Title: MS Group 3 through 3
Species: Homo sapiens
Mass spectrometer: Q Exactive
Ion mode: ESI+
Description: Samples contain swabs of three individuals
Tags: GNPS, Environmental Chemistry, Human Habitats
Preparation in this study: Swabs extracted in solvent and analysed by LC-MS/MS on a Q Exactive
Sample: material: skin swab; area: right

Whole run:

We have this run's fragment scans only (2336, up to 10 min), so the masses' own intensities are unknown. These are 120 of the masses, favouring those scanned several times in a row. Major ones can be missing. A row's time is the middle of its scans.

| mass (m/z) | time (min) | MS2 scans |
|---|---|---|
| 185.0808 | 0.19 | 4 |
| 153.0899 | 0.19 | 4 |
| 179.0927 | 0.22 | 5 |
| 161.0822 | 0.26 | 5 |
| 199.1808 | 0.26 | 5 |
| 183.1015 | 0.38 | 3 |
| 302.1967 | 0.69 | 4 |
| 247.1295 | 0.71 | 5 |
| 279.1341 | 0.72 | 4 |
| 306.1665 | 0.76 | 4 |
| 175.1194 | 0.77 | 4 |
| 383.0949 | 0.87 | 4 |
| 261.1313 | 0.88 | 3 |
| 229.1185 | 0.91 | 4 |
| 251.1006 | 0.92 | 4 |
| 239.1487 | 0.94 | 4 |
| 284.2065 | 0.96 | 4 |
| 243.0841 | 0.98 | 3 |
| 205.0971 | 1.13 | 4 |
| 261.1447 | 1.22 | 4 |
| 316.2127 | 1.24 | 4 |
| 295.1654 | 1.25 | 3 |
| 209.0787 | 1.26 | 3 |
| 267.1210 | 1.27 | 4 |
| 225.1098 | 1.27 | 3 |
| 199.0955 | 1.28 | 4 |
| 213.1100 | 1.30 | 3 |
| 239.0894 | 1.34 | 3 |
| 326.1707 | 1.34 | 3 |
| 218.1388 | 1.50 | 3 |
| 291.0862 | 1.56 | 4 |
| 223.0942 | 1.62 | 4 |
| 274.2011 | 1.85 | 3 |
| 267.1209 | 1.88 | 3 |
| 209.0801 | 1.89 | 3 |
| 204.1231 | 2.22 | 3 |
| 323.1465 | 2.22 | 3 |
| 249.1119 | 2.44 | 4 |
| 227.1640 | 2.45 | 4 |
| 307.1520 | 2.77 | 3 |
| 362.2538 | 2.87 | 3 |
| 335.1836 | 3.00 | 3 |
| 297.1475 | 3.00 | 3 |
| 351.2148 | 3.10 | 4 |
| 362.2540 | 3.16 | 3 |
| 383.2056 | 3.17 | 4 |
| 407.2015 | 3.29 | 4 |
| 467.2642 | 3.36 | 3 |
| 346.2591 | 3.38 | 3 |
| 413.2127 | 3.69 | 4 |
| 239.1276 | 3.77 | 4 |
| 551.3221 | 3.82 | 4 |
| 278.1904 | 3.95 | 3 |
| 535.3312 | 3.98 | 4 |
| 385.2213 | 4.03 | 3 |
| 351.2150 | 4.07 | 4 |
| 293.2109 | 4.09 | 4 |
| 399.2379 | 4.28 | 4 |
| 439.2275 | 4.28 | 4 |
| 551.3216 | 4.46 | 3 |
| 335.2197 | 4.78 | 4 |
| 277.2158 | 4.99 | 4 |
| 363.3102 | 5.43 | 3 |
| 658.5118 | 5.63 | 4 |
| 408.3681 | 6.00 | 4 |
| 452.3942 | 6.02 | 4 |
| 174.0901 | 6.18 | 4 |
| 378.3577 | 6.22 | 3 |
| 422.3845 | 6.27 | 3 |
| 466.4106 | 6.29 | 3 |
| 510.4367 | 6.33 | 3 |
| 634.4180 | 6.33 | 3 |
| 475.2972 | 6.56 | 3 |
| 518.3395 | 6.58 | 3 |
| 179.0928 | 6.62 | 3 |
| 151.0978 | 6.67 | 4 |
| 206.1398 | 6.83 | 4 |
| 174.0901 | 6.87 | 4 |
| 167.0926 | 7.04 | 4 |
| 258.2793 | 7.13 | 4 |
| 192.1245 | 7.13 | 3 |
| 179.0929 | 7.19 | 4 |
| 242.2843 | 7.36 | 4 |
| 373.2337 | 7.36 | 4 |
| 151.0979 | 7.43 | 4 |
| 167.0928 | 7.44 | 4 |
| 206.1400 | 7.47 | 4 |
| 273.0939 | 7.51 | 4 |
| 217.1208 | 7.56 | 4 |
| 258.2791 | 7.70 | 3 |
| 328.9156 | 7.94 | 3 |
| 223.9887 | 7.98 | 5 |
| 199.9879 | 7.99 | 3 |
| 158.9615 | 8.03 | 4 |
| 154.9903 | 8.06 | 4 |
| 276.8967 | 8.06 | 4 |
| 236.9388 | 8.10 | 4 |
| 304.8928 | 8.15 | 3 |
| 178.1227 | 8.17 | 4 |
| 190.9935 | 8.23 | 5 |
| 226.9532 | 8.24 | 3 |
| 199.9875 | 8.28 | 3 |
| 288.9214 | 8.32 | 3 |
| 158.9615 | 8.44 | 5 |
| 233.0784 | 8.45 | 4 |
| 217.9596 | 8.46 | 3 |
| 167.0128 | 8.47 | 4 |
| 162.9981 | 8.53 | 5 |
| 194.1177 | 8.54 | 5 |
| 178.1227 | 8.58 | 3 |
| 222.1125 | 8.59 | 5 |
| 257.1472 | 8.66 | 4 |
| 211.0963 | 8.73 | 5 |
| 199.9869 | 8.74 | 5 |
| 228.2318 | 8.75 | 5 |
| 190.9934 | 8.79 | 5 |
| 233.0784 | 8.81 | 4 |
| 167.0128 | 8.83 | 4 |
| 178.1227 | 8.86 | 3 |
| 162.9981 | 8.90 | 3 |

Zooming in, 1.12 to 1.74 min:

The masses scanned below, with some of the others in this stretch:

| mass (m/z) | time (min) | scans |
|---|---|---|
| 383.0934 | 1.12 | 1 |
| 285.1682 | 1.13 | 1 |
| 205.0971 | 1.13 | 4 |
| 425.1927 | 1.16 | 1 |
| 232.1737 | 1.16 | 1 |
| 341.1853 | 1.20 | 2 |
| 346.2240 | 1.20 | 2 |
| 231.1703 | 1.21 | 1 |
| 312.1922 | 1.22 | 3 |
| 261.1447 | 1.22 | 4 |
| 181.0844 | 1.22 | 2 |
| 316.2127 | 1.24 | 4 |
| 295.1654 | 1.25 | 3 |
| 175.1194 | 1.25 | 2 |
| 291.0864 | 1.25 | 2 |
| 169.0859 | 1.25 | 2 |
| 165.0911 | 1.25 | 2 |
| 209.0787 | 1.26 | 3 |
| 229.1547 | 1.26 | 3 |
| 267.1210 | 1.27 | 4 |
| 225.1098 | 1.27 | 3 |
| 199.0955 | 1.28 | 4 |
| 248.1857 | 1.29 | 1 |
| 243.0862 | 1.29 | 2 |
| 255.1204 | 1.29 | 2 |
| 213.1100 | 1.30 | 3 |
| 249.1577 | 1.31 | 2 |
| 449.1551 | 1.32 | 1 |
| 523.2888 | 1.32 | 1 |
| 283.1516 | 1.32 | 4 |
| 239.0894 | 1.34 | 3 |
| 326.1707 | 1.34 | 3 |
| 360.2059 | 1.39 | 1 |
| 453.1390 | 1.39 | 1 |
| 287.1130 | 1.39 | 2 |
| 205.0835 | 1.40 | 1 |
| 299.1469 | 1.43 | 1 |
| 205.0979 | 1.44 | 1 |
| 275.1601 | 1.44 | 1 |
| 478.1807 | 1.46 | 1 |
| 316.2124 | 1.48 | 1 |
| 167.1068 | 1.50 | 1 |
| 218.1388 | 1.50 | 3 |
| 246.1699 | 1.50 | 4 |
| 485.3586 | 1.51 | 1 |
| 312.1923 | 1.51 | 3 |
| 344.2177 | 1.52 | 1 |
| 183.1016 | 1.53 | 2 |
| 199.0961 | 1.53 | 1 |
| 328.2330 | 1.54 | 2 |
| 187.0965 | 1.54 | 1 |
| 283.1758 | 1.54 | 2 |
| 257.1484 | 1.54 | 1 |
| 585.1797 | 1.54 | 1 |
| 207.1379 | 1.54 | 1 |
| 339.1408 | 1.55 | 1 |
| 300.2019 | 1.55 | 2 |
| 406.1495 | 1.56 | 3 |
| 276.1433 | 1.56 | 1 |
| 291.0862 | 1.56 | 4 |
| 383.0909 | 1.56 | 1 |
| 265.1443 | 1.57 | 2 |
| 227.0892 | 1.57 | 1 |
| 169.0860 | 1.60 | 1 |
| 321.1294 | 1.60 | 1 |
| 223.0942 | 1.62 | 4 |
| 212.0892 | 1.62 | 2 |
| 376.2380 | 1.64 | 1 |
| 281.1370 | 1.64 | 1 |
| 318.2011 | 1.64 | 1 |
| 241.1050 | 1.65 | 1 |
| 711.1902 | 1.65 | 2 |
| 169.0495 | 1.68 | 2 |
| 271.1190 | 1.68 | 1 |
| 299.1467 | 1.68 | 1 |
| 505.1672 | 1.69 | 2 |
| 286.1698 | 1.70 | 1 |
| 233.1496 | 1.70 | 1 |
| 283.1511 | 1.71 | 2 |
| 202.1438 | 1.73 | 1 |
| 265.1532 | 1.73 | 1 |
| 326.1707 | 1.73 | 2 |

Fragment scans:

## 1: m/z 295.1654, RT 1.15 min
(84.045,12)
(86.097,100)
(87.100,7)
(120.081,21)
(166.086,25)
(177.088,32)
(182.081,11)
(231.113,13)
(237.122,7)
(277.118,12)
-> Tentatively H-Leu-Tyr-OH, CC(C)CC(N)C(=O)NC(Cc1ccc(O)cc1)C(=O)O or a related isomer (C15H22N2O4, [M+H]+).
Annotated peaks:
- 231.113 C13H15N2O2+
- 182.081 C9H12NO3+
- 166.086 C9H12NO2+
- 120.081 C8H10N+
- 86.097 C5H12N+
- 84.045 C4H6NO+

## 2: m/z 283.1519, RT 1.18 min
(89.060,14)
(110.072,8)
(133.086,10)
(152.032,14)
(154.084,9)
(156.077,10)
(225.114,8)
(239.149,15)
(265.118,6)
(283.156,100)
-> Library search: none. Formula: undetermined. Fragments with one fitting formula: 156.077 C6H10N3O2+, 133.086 C6H13O3+, 89.060 C4H9O2+.

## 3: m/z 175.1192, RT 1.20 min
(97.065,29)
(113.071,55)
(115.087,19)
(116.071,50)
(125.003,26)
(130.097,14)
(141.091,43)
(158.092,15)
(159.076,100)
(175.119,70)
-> Ion C6H15N4O2+, likely [M+H]+ of C6H14N4O2; structure open.

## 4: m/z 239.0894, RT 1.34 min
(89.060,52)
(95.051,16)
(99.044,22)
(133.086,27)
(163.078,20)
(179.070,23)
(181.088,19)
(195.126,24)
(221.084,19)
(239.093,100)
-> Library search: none. Formula: undetermined. Fragments with one fitting formula: 99.044 C5H7O2+, 89.060 C4H9O2+.

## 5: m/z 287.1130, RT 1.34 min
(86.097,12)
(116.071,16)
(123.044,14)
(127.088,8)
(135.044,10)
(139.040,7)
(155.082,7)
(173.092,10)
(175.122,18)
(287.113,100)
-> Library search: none. Formula: undetermined. Fragments with one fitting formula: 123.044 C7H7O2+, 116.071 C5H10NO2+, 86.097 C5H12N+.

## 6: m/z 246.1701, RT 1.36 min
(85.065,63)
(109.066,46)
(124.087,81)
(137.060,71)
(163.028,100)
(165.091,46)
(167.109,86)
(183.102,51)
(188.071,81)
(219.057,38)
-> The ion is C12H24NO4+. Much of the strong signal is not assigned to this ion.

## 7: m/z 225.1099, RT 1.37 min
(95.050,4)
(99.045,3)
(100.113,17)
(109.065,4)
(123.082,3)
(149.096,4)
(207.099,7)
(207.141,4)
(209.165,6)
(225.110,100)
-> Best ion formula, uncertain: C10H18NaO4+.

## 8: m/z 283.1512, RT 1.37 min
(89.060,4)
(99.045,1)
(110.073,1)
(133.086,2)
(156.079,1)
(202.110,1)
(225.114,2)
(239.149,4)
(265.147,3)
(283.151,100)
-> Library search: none. Formula: undetermined. Fragments with one fitting formula: 133.086 C6H13O3+, 89.060 C4H9O2+.

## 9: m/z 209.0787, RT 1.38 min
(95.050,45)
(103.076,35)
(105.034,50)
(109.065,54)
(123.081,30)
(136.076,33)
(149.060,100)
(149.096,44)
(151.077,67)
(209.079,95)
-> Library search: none. Formula: undetermined. Fragments with one fitting formula: 136.076 C8H10NO+, 109.065 C7H9O+, 103.076 C5H11O2+, 95.050 C6H7O+.

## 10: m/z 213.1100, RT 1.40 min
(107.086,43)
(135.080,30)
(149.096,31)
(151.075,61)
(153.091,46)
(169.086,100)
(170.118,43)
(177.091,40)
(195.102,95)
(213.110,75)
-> Best ion formula, uncertain: C9H18NaO4+. This spectrum alone may not be enough to confirm it.

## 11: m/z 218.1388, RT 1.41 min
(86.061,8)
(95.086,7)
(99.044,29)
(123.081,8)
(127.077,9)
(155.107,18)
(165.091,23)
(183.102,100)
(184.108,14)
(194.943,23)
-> Ion C10H20NO4+, likely [M+NH4]+ of C10H16O4; structure open. Another ion of the same compound would help confirm this.
Annotated peaks:
- 183.102 C10H15O3+ loss of H2O + NH3
- 165.091 C10H13O2+ loss of 2 H2O + NH3
- 155.107 C9H15O2+ loss of CH5NO2
- 99.044 C5H7O2+
- 95.086 C7H11+

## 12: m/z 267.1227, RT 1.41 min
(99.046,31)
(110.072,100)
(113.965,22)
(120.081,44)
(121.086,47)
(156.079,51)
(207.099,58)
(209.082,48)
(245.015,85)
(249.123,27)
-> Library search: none. Formula: undetermined. Fragments with one fitting formula: 121.086 C5H13O3+, 120.081 C8H10N+.

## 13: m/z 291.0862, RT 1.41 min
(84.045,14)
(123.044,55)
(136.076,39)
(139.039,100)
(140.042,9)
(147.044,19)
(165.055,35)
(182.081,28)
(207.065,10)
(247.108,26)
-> [M+H]+ of C15H14O6; best candidate, uncertain: epicatechin, Oc1cc(O)c2c(c1)OC(c1ccc(O)c(O)c1)C(O)C2.
Possible structures for C15H14O6 [M+H]+ (probability):
- epicatechin, Oc1cc(O)c2c(c1)OC(c1ccc(O)c(O)c1)C(O)C2 61%
- Oc1cc(O)c(CC2OC2c2ccc(O)c(O)c2)c(O)c1 3%
- 2-(2,3-dihydroxyphenyl)-3,4-dihydro-2H-chromene-3,5,7-triol, Oc1cc(O)c2c(c1)OC(c1cccc(O)c1O)C(O)C2 3%
- not listed 33%
Annotated peaks:
- 207.065 C11H11O4+ loss of C4H4O2
- 165.055 C9H9O3+
- 147.044 C9H7O2+
- 139.039 C7H7O3+
- 123.044 C7H7O2+

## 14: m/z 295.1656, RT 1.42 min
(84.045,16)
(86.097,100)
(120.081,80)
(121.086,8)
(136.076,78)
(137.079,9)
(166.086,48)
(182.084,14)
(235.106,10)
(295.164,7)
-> [M+H]+ of C15H22N2O4; probably H-Tyr-Leu-OH, CC(C)CC(NC(=O)C(N)Cc1ccc(O)cc1)C(=O)O or a near isomer.
Annotated peaks:
- 295.164 precursor
- 182.084 C12H10N2+•
- 166.086 C9H12NO2+
- 136.076 C8H10NO+
- 120.081 C8H10N+
- 86.097 C5H12N+
- 84.045 C4H6NO+

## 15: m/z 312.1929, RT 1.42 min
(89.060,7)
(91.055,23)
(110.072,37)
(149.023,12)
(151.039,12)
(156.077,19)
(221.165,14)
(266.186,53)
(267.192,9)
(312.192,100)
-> Ion C15H26N3O4+, likely [M+H]+ of C15H25N3O4; structure open.
Possible structures for C15H25N3O4 [M+H]+ (probability):
- CCCCCC1OC(O)CC1n1cnc(CC(N)C(=O)O)c1 9%
- O=C(CCCCCCCCO)NC(Cc1cnc[nH]1)C(=O)O (in silico) 6%
- not listed 85%
Annotated peaks:
- 312.192 precursor
- 266.186 C14H24N3O2+ loss of CH2O2
- 221.165 C13H21N2O+ loss of C2H5NO3
- 156.077 C6H10N3O2+
- 151.039 C8H7O3+
- 149.023 C8H5O3+
- 110.072 C5H8N3+
- 91.055 C7H7+

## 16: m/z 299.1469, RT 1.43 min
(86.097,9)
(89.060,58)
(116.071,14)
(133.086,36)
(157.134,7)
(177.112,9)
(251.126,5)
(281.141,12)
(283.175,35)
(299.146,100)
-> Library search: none. Formula: undetermined. Fragments with one fitting formula: 133.086 C6H13O3+, 116.071 C5H10NO2+, 89.060 C4H9O2+, 86.097 C5H12N+.

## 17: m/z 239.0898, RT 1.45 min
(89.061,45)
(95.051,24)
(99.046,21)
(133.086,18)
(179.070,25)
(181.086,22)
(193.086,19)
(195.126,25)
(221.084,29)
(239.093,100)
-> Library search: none. Formula: undetermined.

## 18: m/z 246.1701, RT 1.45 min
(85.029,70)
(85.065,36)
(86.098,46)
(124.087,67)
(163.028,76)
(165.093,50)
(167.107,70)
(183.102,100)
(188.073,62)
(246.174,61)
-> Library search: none. Formula: undetermined. Fragments with one fitting formula: 124.087 C6H10N3+, 85.065 C5H9O+, 85.029 C4H5O2+.

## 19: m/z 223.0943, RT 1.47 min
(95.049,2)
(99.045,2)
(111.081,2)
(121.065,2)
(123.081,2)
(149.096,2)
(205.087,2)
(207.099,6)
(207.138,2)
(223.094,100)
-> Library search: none. Formula: undetermined. Fragments with one fitting formula: 111.081 C7H11O+, 99.045 C5H7O2+, 95.049 C6H7O+.

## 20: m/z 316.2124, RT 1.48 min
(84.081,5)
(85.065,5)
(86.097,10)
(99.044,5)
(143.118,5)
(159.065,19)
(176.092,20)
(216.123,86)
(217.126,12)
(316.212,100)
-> [M+H]+ of C16H29NO5; best candidate, uncertain: COC(=O)CCC(=O)OCCN1C(C)(C)CC(O)CC1(C)C.
Possible structures for C16H29NO5 [M+H]+ (probability):
- COC(=O)CCC(=O)OCCN1C(C)(C)CC(O)CC1(C)C 62%
- C=C(CC(=O)OC)OOCCN1C(C)(C)CC(O)CC1(C)C 6%
- COC(=O)CCC(=O)OCCN1C(C)(C)CCC(O)C1(C)C 3%
- not listed 29%
Annotated peaks:
- 316.212 precursor
- 216.123 C10H18NO4+
- 176.092 C7H14NO4+
- 159.065 C7H11O4+
- 99.044 C5H7O2+
- 86.097 C5H12N+
- 85.065 C5H9O+
- 84.081 C5H10N+

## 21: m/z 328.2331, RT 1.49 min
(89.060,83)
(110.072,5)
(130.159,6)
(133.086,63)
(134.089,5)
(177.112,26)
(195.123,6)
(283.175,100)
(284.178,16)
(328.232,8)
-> [M+NH4]+ of C14H30O7; best candidate, uncertain: CCOCCOCCOCCOCCOCCOCCO. Likely class: Organooxygen compounds.
Possible structures for C14H30O7 [M+NH4]+ (probability):
- CCOCCOCCOCCOCCOCCOCCO 62%
- not listed 38%
Annotated peaks:
- 328.232 precursor
- 283.175 C12H27O7+ loss of C2H7N
- 195.123 C8H19O5+
- 177.112 C8H17O4+
- 133.086 C6H13O3+
- 89.060 C4H9O2+

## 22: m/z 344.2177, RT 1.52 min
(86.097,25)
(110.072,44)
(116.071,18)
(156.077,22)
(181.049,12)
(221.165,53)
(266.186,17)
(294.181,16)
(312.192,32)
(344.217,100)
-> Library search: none. Formula candidates: C16H30N3O5+, score 0.85. The first would be C16H29N3O5 as [M+H]+. Assuming C16H30N3O5+: fragment formulas: 312.192 C15H26N3O4+, 294.181 C15H24N3O3+, 266.186 C14H24N3O2+, 221.165 C13H21N2O+, 181.049 C9H9O4+, 156.077 C6H10N3O2+, 116.071 C5H10NO2+, 110.072 C5H8N3+, 86.097 C5H12N+. Losses from the precursor: CH4O to 312.192.

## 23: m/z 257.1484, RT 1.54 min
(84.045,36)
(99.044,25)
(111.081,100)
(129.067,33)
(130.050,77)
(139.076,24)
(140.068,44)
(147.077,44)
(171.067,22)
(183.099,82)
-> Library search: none. Formula: undetermined. Fragments with one fitting formula: 147.077 C5H11N2O3+, 130.050 C5H8NO3+, 111.081 C7H11O+, 99.044 C5H7O2+, 84.045 C4H6NO+.

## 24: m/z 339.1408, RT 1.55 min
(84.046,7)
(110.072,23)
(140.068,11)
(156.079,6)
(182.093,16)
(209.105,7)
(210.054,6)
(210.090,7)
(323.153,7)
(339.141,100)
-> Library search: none. Formula: undetermined.

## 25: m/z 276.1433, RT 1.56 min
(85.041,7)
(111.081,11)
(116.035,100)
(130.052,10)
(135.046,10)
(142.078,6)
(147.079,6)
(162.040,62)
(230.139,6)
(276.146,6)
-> Best ion formula, uncertain: C12H22NO6+.
Annotated peaks:
- 276.146 precursor
- 230.139 C11H20NO4+ loss of CH2O2
- 162.040 C5H8NO5+
- 116.035 C4H6NO3+
- 111.081 C7H11O+

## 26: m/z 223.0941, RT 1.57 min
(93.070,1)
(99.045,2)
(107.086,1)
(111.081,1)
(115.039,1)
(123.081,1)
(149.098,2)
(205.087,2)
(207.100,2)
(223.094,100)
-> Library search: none. Formula: undetermined. Fragments with one fitting formula: 115.039 C5H7O3+, 111.081 C7H11O+, 107.086 C8H11+, 99.045 C5H7O2+, 93.070 C7H9+.

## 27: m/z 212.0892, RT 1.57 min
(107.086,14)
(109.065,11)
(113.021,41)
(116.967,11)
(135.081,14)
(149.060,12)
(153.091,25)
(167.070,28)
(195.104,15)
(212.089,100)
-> Best ion formula, uncertain: C8H15NNaO4+.

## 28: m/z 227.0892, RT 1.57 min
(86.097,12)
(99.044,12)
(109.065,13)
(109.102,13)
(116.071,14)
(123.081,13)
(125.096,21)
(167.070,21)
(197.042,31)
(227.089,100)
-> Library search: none. Formula: undetermined. Fragments with one fitting formula: 116.071 C5H10NO2+, 99.044 C5H7O2+.

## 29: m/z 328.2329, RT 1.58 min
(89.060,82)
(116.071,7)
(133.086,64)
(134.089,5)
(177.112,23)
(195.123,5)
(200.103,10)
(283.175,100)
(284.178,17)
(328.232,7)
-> [M+NH4]+ of C14H30O7; best candidate, uncertain: CCOCCOCCOCCOCCOCCOCCO. Likely class: Organooxygen compounds.
Possible structures for C14H30O7 [M+NH4]+ (probability):
- CCOCCOCCOCCOCCOCCOCCO 61%
- not listed 39%
Annotated peaks:
- 328.232 precursor
- 283.175 C12H27O7+ loss of C2H7N
- 195.123 C8H19O5+
- 177.112 C8H17O4+
- 133.086 C6H13O3+
- 89.060 C4H9O2+

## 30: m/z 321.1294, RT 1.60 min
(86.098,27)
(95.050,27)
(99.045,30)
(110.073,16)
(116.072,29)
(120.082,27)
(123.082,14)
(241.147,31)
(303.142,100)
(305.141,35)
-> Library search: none. Formula: undetermined.

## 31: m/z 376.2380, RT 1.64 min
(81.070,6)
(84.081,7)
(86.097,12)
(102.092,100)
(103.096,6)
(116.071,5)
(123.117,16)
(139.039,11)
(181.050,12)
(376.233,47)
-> Best ion formula, uncertain: C24H30N3O+.
Possible structures for C24H29N3O [M+H]+ (probability):
- CCC(=C(c1ccccc1)c1cnn(OCCCN(C)C)c1)c1ccccc1 8%
- CCC(=C(c1ccccc1)c1ccnn1OCCCN(C)C)c1ccccc1 5%
- not listed 87%
Annotated peaks:
- 123.117 C9H15+
- 102.092 C5H12NO+
- 86.097 C5H12N+
- 84.081 C5H10N+
- 81.070 C6H9+

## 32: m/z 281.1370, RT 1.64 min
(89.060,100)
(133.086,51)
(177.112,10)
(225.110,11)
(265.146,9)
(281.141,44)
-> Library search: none. Formula candidates: C15H21O5+, score 0.21. Fragments with one fitting formula: 133.086 C6H13O3+, 89.060 C4H9O2+.

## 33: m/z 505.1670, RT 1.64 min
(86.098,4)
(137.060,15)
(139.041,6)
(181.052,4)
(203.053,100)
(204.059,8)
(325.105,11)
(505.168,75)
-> Ion C23H30NaO11+, likely [M+Na]+ of C23H30O11; structure open. Another ion of the same compound would help confirm this.
Annotated peaks:
- 505.168 precursor
- 325.105 C17H18NaO5+
- 203.053 C6H12NaO6+
- 137.060 C8H9O2+

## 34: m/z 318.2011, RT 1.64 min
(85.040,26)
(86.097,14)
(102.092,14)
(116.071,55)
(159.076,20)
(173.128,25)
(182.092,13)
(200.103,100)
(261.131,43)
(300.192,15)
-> Best ion formula, uncertain: C14H28N3O5+.
Annotated peaks:
- 300.192 C14H26N3O4+ loss of H2O
- 200.103 C8H14N3O3+
- 173.128 C8H17N2O2+
- 159.076 C6H11N2O3+
- 116.071 C5H10NO2+
- 102.092 C5H12NO+
- 86.097 C5H12N+
- 85.040 C3H5N2O+

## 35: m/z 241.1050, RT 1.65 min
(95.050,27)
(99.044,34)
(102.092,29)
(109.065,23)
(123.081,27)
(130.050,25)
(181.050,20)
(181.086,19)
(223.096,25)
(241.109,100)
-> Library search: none. Formula: undetermined. Losses from the precursor: H2O to 223.096. Fragments with one fitting formula: 102.092 C5H12NO+, 99.044 C5H7O2+.

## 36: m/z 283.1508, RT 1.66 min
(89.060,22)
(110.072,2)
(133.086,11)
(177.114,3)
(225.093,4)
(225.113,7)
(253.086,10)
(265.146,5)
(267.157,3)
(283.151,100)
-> Best ion formula, uncertain: C13H24NaO5+.
Annotated peaks:
- 283.151 precursor
- 133.086 C6H13O3+
- 89.060 C4H9O2+

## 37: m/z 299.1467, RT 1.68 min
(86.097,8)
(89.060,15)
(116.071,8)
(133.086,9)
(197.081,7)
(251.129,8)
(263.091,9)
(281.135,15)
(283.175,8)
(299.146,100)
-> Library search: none. Formula: undetermined. Losses from the precursor: H2O to 281.135. Fragments with one fitting formula: 133.086 C6H13O3+, 116.071 C5H10NO2+, 89.060 C4H9O2+, 86.097 C5H12N+.

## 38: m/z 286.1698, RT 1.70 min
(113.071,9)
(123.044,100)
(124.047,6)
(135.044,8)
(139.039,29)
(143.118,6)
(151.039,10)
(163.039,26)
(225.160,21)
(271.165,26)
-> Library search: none. Formula: undetermined. Fragments with one fitting formula: 113.071 C5H9N2O+.

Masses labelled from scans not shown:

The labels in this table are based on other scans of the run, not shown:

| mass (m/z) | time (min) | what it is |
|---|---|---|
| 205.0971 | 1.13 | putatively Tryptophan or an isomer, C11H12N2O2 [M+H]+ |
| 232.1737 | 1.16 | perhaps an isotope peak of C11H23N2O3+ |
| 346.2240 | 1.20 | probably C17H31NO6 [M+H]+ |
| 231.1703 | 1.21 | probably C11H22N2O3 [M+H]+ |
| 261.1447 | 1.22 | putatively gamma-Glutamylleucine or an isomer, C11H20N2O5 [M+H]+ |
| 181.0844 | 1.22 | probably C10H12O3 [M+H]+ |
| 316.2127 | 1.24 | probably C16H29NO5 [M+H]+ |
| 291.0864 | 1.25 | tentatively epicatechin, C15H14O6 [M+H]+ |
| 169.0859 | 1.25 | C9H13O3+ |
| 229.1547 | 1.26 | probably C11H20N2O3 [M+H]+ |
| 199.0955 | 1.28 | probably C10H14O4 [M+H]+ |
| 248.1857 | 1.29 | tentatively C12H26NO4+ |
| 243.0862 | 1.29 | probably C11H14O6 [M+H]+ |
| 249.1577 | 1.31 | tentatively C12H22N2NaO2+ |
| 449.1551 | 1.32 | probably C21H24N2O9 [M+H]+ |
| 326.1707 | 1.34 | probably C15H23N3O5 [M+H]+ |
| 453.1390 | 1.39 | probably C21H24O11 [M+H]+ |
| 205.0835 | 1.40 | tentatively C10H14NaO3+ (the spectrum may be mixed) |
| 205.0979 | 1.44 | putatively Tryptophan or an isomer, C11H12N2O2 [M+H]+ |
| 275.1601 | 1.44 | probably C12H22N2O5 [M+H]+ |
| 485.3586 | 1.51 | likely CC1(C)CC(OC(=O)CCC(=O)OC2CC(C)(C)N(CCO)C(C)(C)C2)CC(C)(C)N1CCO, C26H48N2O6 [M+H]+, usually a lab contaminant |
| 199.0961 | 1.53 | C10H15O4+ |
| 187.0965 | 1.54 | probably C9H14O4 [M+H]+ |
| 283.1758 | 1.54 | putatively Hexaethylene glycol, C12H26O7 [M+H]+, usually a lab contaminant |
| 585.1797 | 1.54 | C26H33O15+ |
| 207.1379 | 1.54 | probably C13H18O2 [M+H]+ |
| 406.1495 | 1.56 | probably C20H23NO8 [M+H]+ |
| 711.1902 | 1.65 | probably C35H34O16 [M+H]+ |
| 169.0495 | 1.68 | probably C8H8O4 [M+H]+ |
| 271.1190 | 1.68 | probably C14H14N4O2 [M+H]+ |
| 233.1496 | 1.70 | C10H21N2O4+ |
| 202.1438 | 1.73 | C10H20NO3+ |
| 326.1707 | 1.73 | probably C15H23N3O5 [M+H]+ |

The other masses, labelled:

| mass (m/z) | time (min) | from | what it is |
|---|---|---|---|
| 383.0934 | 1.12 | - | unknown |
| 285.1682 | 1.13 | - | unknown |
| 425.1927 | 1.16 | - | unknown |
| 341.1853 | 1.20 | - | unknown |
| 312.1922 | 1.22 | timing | probably [M+NH4]+ of the molecule that gives 295.1654 (likely H-Tyr-Leu-OH or an isomer) |
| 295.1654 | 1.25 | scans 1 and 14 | likely H-Tyr-Leu-OH or an isomer, C15H22N2O4 [M+H]+ |
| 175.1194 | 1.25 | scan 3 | probably C6H14N4O2 [M+H]+ |
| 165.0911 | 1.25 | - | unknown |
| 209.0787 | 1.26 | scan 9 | unknown |
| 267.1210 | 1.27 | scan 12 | unknown |
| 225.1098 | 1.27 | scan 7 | tentatively C10H18NaO4+ |
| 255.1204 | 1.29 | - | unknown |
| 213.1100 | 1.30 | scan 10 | tentatively C9H18NaO4+ |
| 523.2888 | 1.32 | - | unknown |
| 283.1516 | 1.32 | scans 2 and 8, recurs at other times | unknown (perhaps background, or a peak's tail) |
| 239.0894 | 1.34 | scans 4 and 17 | unknown |
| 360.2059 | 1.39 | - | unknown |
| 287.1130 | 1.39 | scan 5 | unknown |
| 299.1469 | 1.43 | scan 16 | unknown |
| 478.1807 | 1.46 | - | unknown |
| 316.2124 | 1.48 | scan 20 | tentatively COC(=O)CCC(=O)OCCN1C(C)(C)CC(O)CC1(C)C, C16H29NO5 [M+H]+, usually a lab contaminant |
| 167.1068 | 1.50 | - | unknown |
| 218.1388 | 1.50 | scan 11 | probably C10H16O4 [M+NH4]+ |
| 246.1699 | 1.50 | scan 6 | probably C12H24NO4+ (the spectrum may be mixed) |
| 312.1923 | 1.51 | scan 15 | probably C15H25N3O4 [M+H]+ |
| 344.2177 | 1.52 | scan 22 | unknown |
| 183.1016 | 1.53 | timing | probably [M+H-H2O]+ of the molecule that gives 218.1388 (C10H16O4) |
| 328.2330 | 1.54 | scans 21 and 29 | tentatively CCOCCOCCOCCOCCOCCOCCO, C14H30O7 [M+NH4]+, usually a lab contaminant |
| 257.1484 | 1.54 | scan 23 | unknown |
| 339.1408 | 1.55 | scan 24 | unknown |
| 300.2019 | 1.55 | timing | probably [M+NH4]+ of the molecule that gives 283.1758 (putatively Hexaethylene glycol), usually a lab contaminant |
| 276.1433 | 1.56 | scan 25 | tentatively C12H22NO6+ |
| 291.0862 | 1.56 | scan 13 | tentatively epicatechin, C15H14O6 [M+H]+ |
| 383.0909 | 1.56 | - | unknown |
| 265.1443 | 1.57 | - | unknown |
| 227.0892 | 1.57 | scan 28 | unknown |
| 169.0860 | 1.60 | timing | probably [M+H-H2O]+ of the molecule that gives 187.0965 (C9H14O4) |
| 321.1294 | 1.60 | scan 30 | unknown |
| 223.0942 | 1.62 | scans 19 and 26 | unknown |
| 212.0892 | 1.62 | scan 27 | tentatively C8H15NNaO4+ |
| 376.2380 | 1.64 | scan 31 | tentatively C24H30N3O+ |
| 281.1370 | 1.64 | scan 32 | unknown |
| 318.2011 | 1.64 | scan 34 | tentatively C14H28N3O5+ |
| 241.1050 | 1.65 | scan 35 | unknown |
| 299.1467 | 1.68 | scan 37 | unknown |
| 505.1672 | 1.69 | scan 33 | probably C23H30O11 [M+Na]+ |
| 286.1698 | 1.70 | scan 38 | unknown |
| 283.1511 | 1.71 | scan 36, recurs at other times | tentatively C13H24NaO5+ (perhaps background, or a peak's tail) |
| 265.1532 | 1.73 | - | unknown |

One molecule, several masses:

- At 1.25 min, 2 masses probably come from one molecule, likely H-Tyr-Leu-OH or an isomer (C15H22N2O4): 295.1654 [M+H]+ and 312.1922 [M+NH4]+.
- At 1.50 min, 2 masses probably come from one molecule, C10H16O4: 218.1388 [M+NH4]+ and 183.1016 [M+H-H2O]+.
- At 1.54 min, 2 masses probably come from one molecule, C9H14O4: 187.0965 [M+H]+ and 169.0860 [M+H-H2O]+.
- At 1.54 min, 2 masses probably come from one molecule, putatively Hexaethylene glycol (C12H26O7), usually a lab contaminant: 283.1758 [M+H]+ and 300.2019 [M+NH4]+.